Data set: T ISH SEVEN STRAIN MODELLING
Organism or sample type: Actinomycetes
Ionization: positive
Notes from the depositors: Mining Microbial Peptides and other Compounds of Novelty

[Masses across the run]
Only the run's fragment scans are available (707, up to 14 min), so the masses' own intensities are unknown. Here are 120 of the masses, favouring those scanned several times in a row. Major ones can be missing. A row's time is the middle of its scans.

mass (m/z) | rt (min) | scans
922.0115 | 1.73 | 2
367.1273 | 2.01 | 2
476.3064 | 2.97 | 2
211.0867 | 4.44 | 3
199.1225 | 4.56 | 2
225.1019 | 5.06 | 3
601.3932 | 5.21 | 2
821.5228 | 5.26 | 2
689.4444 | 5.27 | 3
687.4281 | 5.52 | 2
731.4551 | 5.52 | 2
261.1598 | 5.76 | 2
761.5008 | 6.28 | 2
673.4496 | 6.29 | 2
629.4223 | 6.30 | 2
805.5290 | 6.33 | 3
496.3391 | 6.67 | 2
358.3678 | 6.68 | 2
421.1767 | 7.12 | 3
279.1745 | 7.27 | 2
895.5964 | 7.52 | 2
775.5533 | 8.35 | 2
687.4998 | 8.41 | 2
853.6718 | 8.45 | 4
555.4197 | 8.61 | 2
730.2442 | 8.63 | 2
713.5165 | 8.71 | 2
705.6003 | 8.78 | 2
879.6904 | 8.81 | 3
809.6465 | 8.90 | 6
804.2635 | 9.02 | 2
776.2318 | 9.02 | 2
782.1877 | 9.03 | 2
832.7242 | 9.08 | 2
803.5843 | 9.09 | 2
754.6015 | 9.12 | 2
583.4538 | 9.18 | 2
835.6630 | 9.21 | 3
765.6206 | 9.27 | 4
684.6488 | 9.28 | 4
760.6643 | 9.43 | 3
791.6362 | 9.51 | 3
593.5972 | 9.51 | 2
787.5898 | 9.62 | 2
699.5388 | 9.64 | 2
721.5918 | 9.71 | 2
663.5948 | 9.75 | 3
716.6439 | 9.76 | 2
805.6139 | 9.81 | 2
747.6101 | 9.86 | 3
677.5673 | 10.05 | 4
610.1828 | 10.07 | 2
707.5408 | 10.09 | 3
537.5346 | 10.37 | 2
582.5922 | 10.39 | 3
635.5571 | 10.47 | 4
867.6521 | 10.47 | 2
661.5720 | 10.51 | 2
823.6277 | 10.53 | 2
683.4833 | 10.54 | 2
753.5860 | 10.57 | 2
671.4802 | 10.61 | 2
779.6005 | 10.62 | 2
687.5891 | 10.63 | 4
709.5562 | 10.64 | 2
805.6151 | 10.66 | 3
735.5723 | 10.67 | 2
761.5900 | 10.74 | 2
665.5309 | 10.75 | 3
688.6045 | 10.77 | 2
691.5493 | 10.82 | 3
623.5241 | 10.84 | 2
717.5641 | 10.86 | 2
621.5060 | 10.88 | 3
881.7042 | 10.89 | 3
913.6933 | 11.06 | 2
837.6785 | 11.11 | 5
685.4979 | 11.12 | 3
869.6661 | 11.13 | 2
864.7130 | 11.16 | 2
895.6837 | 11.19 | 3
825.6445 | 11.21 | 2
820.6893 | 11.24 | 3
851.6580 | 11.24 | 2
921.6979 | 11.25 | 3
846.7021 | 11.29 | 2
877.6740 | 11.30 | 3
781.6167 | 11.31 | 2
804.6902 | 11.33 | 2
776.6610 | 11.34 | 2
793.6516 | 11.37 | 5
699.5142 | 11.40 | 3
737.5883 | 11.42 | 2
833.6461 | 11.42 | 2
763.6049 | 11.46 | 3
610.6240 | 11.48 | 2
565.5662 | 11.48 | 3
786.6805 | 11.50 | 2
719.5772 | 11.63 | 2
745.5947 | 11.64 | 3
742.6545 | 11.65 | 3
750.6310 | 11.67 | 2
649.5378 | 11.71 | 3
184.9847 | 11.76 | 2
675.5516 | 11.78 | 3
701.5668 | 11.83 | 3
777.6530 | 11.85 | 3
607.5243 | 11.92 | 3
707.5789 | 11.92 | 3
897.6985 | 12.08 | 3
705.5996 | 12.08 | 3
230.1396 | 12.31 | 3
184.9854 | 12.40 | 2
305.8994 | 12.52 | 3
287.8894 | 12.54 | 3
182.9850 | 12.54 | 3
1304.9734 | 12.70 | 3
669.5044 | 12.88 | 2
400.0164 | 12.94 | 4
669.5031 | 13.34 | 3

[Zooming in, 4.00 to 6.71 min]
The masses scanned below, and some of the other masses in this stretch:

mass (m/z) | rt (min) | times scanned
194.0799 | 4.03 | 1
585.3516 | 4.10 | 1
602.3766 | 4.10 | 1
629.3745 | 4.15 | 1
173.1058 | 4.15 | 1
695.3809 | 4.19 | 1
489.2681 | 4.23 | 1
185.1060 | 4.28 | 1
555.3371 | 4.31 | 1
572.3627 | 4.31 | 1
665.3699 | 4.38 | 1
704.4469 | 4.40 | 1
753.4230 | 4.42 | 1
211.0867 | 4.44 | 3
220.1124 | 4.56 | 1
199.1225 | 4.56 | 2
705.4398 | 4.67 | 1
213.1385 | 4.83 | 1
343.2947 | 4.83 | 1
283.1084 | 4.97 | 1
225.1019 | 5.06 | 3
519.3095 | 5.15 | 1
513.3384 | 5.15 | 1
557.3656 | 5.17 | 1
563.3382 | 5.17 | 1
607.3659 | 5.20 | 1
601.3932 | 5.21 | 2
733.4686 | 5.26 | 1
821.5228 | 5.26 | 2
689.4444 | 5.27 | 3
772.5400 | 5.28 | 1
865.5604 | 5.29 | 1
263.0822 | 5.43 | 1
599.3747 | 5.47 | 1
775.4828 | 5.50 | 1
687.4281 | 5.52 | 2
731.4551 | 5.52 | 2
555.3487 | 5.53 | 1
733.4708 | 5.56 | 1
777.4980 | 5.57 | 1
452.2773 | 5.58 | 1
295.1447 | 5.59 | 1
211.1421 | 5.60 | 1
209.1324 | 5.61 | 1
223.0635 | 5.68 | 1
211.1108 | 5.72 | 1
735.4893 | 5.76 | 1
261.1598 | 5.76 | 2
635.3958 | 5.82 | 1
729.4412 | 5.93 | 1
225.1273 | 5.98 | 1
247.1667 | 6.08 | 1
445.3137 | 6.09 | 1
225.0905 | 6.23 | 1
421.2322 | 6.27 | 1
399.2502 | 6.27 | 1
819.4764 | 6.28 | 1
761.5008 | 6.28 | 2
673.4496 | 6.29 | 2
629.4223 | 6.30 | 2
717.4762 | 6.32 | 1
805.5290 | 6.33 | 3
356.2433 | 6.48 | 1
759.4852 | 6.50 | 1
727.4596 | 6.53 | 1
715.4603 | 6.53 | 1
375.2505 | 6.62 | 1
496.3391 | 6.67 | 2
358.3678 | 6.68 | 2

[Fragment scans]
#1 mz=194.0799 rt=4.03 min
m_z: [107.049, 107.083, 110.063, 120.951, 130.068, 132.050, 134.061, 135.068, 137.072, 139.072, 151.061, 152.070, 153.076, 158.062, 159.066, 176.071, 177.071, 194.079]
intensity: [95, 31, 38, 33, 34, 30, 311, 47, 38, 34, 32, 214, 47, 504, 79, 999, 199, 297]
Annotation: Ion formula probably C10H12NO3+.
Peaks: m/z 194.079 precursor; m/z 176.071 C10H10NO2+ (H2O lost); m/z 152.070 C8H10NO2+ (C2H2O lost); m/z 134.061 C8H8NO+ (C2H4O2 lost); m/z 107.049 C7H7O+ (C3H5NO2 lost)

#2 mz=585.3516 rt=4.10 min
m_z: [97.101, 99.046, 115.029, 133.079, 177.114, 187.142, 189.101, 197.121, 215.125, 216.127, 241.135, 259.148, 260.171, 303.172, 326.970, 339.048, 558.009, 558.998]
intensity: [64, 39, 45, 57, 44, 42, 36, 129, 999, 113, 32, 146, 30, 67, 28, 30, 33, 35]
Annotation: Ion formula probably C27H53O13+. A better scan would help confirm this. Much of the strong signal is not assigned to this ion.

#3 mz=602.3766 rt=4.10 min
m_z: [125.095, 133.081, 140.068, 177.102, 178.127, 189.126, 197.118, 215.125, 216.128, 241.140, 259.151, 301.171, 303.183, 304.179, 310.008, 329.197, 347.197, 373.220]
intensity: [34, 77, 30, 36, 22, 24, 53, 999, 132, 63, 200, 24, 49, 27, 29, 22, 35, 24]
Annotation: The ion is C27H56NO13+. A better scan would help confirm this. Much of the strong signal is not assigned to this ion.

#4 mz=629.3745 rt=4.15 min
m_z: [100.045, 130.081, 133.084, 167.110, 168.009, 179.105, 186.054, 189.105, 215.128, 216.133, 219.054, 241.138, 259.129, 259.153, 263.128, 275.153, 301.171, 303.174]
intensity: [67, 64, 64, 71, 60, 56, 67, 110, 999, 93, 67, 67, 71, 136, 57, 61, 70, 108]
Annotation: Likely formula C29H56O14 ([M+H]+, ion C29H57O14+). A better scan would help confirm this.
Peaks: m/z 303.174 C22H23O+; m/z 263.128 C15H19O4+; m/z 259.153 C13H23O5+; m/z 215.128 C11H19O4+; m/z 179.105 C11H15O2+
Possible structures for C29H56O14 [M+H]+ (probability): O=C(O)CCCCCCCC(=O)OCCOCCOCCOCCOCCOCCOCCOCCOCCOCCO (in silico) 12%; O=C(CCCCCCCC(=O)OCCOCCOCCOCCOCCO)OCCOCCOCCOCCOCCO (in silico) 3%; O=C(CCCCCCCC(=O)OCCOCCOCCOCCOCCOCCO)OCCOCCOCCOCCO (in silico) 3%; something else 82%

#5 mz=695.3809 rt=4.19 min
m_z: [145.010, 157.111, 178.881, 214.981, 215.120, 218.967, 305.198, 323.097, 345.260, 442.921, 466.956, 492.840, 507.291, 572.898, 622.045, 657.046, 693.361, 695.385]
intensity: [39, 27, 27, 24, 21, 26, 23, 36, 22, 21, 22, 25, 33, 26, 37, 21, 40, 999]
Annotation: The ion is C31H60NaO15+. This ion alone may not settle the call.

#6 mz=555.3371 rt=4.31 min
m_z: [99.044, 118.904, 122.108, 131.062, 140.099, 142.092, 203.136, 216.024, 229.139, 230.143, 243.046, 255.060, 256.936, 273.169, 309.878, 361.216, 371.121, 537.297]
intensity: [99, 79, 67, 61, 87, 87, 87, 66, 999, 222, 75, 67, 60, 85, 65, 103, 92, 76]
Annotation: The ion is C26H51O12+. A better scan would help confirm this. Much of the strong signal is not assigned to this ion.

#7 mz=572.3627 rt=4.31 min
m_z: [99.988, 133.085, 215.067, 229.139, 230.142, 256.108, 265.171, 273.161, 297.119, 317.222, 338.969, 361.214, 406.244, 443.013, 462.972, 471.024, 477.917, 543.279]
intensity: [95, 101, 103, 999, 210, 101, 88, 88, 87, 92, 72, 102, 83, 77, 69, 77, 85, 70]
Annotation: The ion is C26H54NO12+. A better scan would help confirm this. Much of the strong signal is not assigned to this ion.

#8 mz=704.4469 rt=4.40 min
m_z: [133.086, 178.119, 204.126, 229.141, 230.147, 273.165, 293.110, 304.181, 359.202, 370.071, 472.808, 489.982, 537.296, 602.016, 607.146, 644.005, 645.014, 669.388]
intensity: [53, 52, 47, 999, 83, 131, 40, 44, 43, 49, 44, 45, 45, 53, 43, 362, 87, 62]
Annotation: Likely formula C32H62O15 ([M+NH4]+, ion C32H66NO15+). A better scan would help confirm this.
Peaks: m/z 359.202 C25H27O2+; m/z 273.165 C21H21+; m/z 229.141 C12H21O4+; m/z 133.086 C6H13O3+
Possible structures for C32H62O15 [M+NH4]+ (probability): O=C(O)CCCCCCCCC(=O)OCCOCCOCCOCCOCCOCCOCCOCCOCCOCCOCCO (in silico) 10%; O=C(CCCCCCCCC(=O)OCCOCCOCCOCCOCCOCCO)OCCOCCOCCOCCOCCO (in silico) 3%; something else 87%

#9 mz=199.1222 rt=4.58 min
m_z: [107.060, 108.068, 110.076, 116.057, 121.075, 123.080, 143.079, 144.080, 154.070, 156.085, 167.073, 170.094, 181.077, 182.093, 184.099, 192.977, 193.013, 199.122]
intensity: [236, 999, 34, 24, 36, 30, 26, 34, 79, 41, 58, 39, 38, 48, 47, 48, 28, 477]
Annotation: Likely formula C13H14N2 ([M+H]+, ion C13H15N2+). A better scan would help confirm this.
Peaks: m/z 199.122 precursor; m/z 107.060 C6H7N2+ (C7H8 lost)

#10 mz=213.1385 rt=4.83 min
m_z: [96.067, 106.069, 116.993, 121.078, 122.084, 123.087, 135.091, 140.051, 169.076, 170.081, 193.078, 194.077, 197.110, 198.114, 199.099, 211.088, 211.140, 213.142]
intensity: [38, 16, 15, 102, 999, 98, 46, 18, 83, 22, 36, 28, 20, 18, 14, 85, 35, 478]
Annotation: Likely formula C14H16N2 ([M+H]+, ion C14H17N2+). A better scan would help confirm this.
Peaks: m/z 169.076 C11H9N2+ (C3H8 lost); m/z 135.091 C8H11N2+ (C6H6 lost)

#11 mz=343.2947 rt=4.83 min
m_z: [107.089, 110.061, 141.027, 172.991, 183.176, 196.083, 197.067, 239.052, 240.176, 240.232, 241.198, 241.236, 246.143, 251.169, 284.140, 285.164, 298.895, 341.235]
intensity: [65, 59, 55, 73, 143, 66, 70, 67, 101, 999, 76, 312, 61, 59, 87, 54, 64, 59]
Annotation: The ion is C19H39N2O3+. Likely class: Carboxylic acids and derivatives.
Peaks: m/z 240.232 C15H30NO+; m/z 110.061 C6H8NO+

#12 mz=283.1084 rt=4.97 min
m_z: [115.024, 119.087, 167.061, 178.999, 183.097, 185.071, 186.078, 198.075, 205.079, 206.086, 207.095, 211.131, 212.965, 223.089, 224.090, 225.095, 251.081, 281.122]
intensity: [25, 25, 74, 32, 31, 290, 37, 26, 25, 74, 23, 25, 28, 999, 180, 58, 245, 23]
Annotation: The ion is C16H15N2O3+. A better scan would help confirm this.

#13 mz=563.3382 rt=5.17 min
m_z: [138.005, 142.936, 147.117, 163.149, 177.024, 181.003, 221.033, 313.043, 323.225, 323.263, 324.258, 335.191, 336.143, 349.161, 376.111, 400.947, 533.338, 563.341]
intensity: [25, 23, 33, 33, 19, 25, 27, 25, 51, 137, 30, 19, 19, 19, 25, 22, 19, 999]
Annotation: By mass alone: 163.149 C12H19+, 147.117 C11H15+.

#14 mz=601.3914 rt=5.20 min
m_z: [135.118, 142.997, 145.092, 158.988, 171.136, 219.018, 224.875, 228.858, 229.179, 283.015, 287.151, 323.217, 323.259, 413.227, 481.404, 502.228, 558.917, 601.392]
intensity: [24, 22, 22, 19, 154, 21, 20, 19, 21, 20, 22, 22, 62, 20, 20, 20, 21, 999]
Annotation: By mass alone: 142.997 C5H3O5+, 135.118 C10H15+.

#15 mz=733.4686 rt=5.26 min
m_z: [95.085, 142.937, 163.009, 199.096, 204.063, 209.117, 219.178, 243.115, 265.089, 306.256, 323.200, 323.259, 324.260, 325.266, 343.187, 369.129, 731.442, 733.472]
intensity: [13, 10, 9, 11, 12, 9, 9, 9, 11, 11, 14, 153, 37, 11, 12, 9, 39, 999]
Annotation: By mass alone: 95.085 C7H11+.

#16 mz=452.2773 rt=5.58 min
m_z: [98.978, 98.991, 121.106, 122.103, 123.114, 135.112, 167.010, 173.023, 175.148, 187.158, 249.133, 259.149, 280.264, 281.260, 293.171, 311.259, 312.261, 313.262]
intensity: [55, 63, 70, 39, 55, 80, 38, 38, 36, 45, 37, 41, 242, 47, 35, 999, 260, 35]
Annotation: lysophosphatidylethanolamine; LPE 16:1; C21H42NO7P; [M+H]+.
Peaks: m/z 311.259 C19H35O3+; m/z 280.264 C18H34NO+

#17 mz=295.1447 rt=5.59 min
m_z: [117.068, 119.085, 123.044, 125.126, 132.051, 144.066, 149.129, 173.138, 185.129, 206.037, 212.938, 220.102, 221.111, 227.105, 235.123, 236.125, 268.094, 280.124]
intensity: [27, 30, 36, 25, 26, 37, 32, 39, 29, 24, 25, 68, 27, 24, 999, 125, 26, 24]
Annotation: Ion formula probably C18H19N2O2+.
Peaks: m/z 235.123 C16H15N2+ (C2H4O2 lost)
Possible structures for C18H18N2O2 [M+H]+ (probability): COC(=O)Cc1c(-c2ccc(C)cc2)nc2ccc(C)cn12 32%; something else 68%

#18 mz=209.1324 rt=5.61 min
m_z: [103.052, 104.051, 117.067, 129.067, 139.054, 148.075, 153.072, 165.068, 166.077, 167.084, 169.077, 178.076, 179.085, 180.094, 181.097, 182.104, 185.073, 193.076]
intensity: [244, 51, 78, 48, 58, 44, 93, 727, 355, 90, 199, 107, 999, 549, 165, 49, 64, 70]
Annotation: The ion is C16H17+.
Peaks: m/z 179.085 C14H11+ (C2H6 lost); m/z 167.084 C13H11+ (C3H6 lost); m/z 165.068 C13H9+ (C3H8 lost); m/z 139.054 C11H7+ (C5H10 lost)
Possible structures for C16H18O [M+H-H2O]+ (probability): 1-(4-ethylphenyl)-2-phenylethanol, CCc1ccc(C(O)Cc2ccccc2)cc1 15%; 1-(3-ethylphenyl)-1-phenylethanol, CCc1cccc(C(C)(O)c2ccccc2)c1 6%; 2-(4-ethylphenyl)-1-phenylethanol, CCc1ccc(CC(O)c2ccccc2)cc1 5%; 1-(4-ethylphenyl)-1-phenylethanol, CCc1ccc(C(C)(O)c2ccccc2)cc1 5%; something else 69%

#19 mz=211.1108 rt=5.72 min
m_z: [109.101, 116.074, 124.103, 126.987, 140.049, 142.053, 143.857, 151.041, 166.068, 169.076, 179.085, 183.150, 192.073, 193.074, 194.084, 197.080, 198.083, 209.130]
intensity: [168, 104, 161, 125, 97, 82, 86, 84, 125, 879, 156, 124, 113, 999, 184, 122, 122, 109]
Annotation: Losses from the precursor: NH3 to 194.084, CH4O to 179.085. By mass alone: 109.101 C8H13+.

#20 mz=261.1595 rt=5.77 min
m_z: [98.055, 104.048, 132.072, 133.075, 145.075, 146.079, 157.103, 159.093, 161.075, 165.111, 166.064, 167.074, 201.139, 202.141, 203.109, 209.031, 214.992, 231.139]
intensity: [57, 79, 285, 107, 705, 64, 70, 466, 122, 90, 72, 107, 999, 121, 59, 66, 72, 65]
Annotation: Likely formula C15H20N2O2 ([M+H]+, ion C15H21N2O2+).
Peaks: m/z 201.139 C13H17N2+ (C2H4O2 lost); m/z 166.064 C12H8N+; m/z 159.093 C10H11N2+; m/z 145.075 C9H9N2+; m/z 104.048 C7H6N+

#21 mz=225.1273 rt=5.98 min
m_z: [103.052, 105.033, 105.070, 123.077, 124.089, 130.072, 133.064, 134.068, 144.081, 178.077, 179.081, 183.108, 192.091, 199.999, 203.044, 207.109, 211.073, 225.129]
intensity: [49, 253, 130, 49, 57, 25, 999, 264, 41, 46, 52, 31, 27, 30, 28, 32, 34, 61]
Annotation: Formula candidates: C16H17O+ 0.95. If C16H17O+: assigned ions: 133.064 C9H9O+, 105.070 C8H9+, 105.033 C7H5O+.

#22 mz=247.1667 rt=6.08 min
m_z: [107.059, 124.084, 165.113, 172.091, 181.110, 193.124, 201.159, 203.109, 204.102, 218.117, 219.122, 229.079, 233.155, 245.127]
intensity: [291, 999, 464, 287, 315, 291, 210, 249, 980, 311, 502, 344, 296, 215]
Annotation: Ion formula probably C12H19N6+. This spectrum alone may not be enough to confirm it. Much of the strong signal is not assigned to this ion.

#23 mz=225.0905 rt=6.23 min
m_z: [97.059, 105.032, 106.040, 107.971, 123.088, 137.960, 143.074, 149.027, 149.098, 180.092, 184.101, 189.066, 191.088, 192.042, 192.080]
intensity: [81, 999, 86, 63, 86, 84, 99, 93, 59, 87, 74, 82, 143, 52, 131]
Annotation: Likely formula C15H12O2 ([M+H]+, ion C15H13O2+).
Peaks: m/z 105.032 C7H5O+
Possible structures for C15H12O2 [M+H]+ (probability): Dibenzoylmethane, O=C(CC(=O)c1ccccc1)c1ccccc1 33%; something else 67%

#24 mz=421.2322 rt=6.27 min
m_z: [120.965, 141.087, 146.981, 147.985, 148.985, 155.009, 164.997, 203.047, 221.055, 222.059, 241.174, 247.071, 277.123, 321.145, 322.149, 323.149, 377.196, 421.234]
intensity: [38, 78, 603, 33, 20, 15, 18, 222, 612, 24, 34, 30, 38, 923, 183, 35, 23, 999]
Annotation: The ion is C18H39NaO7P+. Likely class: Organic phosphoric acids and derivatives.
Peaks: m/z 421.234 precursor; m/z 321.145 C12H27NaO6P+; m/z 146.981 C2H5NaO4P+

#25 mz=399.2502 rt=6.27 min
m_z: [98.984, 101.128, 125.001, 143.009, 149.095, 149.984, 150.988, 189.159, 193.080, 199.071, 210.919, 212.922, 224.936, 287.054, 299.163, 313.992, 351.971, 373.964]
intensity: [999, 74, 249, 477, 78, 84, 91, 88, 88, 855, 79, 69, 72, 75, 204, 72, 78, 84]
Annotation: [M+H]+ of C18H39O7P; best candidate, uncertain: Tri(butoxyethyl)phosphate, CCCCOCCOP(=O)(OCCOCCCC)OCCOCCCC. Likely class: Organic phosphoric acids and derivatives.
Peaks: m/z 299.163 C12H28O6P+; m/z 199.071 C6H16O5P+; m/z 149.095 C10H13O+; m/z 143.009 C2H8O5P+; m/z 125.001 C2H6O4P+; m/z 98.984 H4O4P+
Possible structures for C18H39O7P [M+H]+ (probability): Tri(butoxyethyl)phosphate, CCCCOCCOP(=O)(OCCOCCCC)OCCOCCCC 61%; tris[1-(2-methylpropoxy)ethyl] phosphate, CC(C)COC(C)OP(=O)(OC(C)OCC(C)C)OC(C)OCC(C)C 16%; something else 23%

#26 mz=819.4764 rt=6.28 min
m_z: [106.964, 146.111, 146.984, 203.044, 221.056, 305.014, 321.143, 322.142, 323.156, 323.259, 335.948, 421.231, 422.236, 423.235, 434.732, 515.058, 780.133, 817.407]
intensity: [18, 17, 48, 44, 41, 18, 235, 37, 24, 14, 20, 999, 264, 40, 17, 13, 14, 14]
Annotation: Comes out with scan 25, and together they fit one molecule, C18H39O7P, as [M+H]+ there and [2M+Na]+ here. So this ion is probably C36H78NaO14P2+.
Peaks: m/z 146.984 C4H4O4P+

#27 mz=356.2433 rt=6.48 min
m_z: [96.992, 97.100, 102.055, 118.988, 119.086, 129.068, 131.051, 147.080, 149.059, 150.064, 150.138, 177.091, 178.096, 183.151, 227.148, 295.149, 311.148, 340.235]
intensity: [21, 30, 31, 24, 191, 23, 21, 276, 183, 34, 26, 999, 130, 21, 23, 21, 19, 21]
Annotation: Tentative: Piperonyl butoxide (C19H30O5, [M+NH4]+), CCCCOCCOCCOCc1cc2c(cc1CCC)OCO2, or a close isomer.
Peaks: m/z 177.091 C11H13O2+; m/z 149.059 C9H9O2+; m/z 147.080 C10H11O+; m/z 119.086 C9H11+

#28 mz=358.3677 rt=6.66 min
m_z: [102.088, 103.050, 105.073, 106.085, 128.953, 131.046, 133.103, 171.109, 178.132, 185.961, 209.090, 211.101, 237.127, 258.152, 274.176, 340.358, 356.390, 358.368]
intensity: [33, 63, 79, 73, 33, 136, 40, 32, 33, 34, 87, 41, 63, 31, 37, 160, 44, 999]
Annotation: Ion formula probably C22H48NO2+.

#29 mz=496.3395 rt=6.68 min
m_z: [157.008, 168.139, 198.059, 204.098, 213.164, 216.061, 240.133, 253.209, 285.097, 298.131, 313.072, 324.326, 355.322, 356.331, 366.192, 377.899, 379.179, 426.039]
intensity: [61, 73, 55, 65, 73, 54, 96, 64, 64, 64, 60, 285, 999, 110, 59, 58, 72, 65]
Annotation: LPE 19:0, C24H50NO7P, [M+H]+; lysophosphatidylethanolamine by its class-specific fragments. The spectrum gives chain length, not branching or attachment site.
Peaks: m/z 355.322 C22H43O3+; m/z 324.326 C21H42NO+; m/z 216.061 C5H15NO6P+; m/z 213.164 C16H21+; m/z 168.139 C10H18NO+

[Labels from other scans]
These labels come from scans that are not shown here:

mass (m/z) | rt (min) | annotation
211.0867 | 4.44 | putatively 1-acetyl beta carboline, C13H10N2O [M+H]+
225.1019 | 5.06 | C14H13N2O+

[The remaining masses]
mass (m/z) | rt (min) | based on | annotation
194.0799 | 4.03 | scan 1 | tentatively C10H12NO3+
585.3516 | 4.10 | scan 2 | tentatively C27H53O13+ (the spectrum may be mixed)
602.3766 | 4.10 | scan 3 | probably C27H56NO13+ (the spectrum may be mixed)
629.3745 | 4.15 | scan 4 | probably C29H56O14 [M+H]+
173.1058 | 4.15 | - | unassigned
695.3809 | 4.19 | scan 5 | probably C31H60NaO15+
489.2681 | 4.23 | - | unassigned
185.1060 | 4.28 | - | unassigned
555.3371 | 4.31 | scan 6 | probably C26H51O12+ (the spectrum may be mixed)
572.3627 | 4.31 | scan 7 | probably C26H54NO12+ (the spectrum may be mixed)
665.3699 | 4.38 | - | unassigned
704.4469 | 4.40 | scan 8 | probably C32H62O15 [M+NH4]+
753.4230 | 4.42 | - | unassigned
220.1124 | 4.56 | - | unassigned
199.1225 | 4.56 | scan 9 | probably C13H14N2 [M+H]+
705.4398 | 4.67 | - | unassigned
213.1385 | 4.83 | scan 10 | probably C14H16N2 [M+H]+
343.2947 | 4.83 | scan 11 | C19H39N2O3+
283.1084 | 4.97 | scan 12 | probably C16H15N2O3+
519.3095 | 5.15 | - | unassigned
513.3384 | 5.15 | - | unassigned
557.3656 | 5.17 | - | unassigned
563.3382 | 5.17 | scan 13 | unassigned
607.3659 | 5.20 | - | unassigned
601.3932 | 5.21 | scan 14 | unassigned
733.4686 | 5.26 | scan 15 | unassigned
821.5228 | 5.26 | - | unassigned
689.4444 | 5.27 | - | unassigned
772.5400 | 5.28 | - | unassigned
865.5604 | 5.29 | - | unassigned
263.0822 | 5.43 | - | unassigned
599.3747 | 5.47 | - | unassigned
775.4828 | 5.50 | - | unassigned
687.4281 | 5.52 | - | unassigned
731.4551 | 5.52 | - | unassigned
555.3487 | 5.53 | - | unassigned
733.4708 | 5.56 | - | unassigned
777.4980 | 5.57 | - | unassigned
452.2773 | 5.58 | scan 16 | LPE 16:1, C21H42NO7P [M+H]+
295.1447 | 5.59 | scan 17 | tentatively C18H19N2O2+
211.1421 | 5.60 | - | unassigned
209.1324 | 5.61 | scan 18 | C16H17+
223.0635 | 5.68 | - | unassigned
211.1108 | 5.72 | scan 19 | unassigned
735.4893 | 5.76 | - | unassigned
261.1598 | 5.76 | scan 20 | probably C15H20N2O2 [M+H]+
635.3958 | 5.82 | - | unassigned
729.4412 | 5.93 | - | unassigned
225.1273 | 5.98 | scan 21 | unassigned
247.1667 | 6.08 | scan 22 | tentatively C12H19N6+ (the spectrum may be mixed)
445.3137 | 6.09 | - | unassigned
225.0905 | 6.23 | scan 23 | probably C15H12O2 [M+H]+
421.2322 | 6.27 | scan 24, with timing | probably [M+Na]+ of the molecule that gives 399.2502 (tentatively Tri(butoxyethyl)phosphate), usually a lab contaminant
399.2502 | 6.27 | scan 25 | tentatively Tri(butoxyethyl)phosphate, C18H39O7P [M+H]+, usually a lab contaminant
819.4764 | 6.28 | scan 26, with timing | probably [2M+Na]+ of the molecule that gives 399.2502 (tentatively Tri(butoxyethyl)phosphate), usually a lab contaminant
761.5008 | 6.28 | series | likely a PEG-type polymer or detergent, one of a series 44.026 Da apart in neutral mass
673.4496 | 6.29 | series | likely a PEG-type polymer or detergent, one of a series 44.026 Da apart in neutral mass
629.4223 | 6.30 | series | likely a PEG-type polymer or detergent, one of a series 44.026 Da apart in neutral mass
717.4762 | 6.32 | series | likely a PEG-type polymer or detergent, one of a series 44.026 Da apart in neutral mass
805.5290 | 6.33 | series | likely a PEG-type polymer or detergent, one of a series 44.026 Da apart in neutral mass
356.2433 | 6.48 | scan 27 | tentatively Piperonyl butoxide or an isomer, C19H30O5 [M+NH4]+
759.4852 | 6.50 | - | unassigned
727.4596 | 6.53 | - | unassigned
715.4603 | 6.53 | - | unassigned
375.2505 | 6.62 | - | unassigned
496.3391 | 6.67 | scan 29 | LPE 19:0, C24H50NO7P [M+H]+
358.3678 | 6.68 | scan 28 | tentatively C22H48NO2+

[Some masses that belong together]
- At 6.27 min, 3 masses probably come from one molecule, tentatively Tri(butoxyethyl)phosphate (C18H39O7P), usually a lab contaminant: 399.2502 [M+H]+, 421.2322 [M+Na]+ and 819.4764 [2M+Na]+.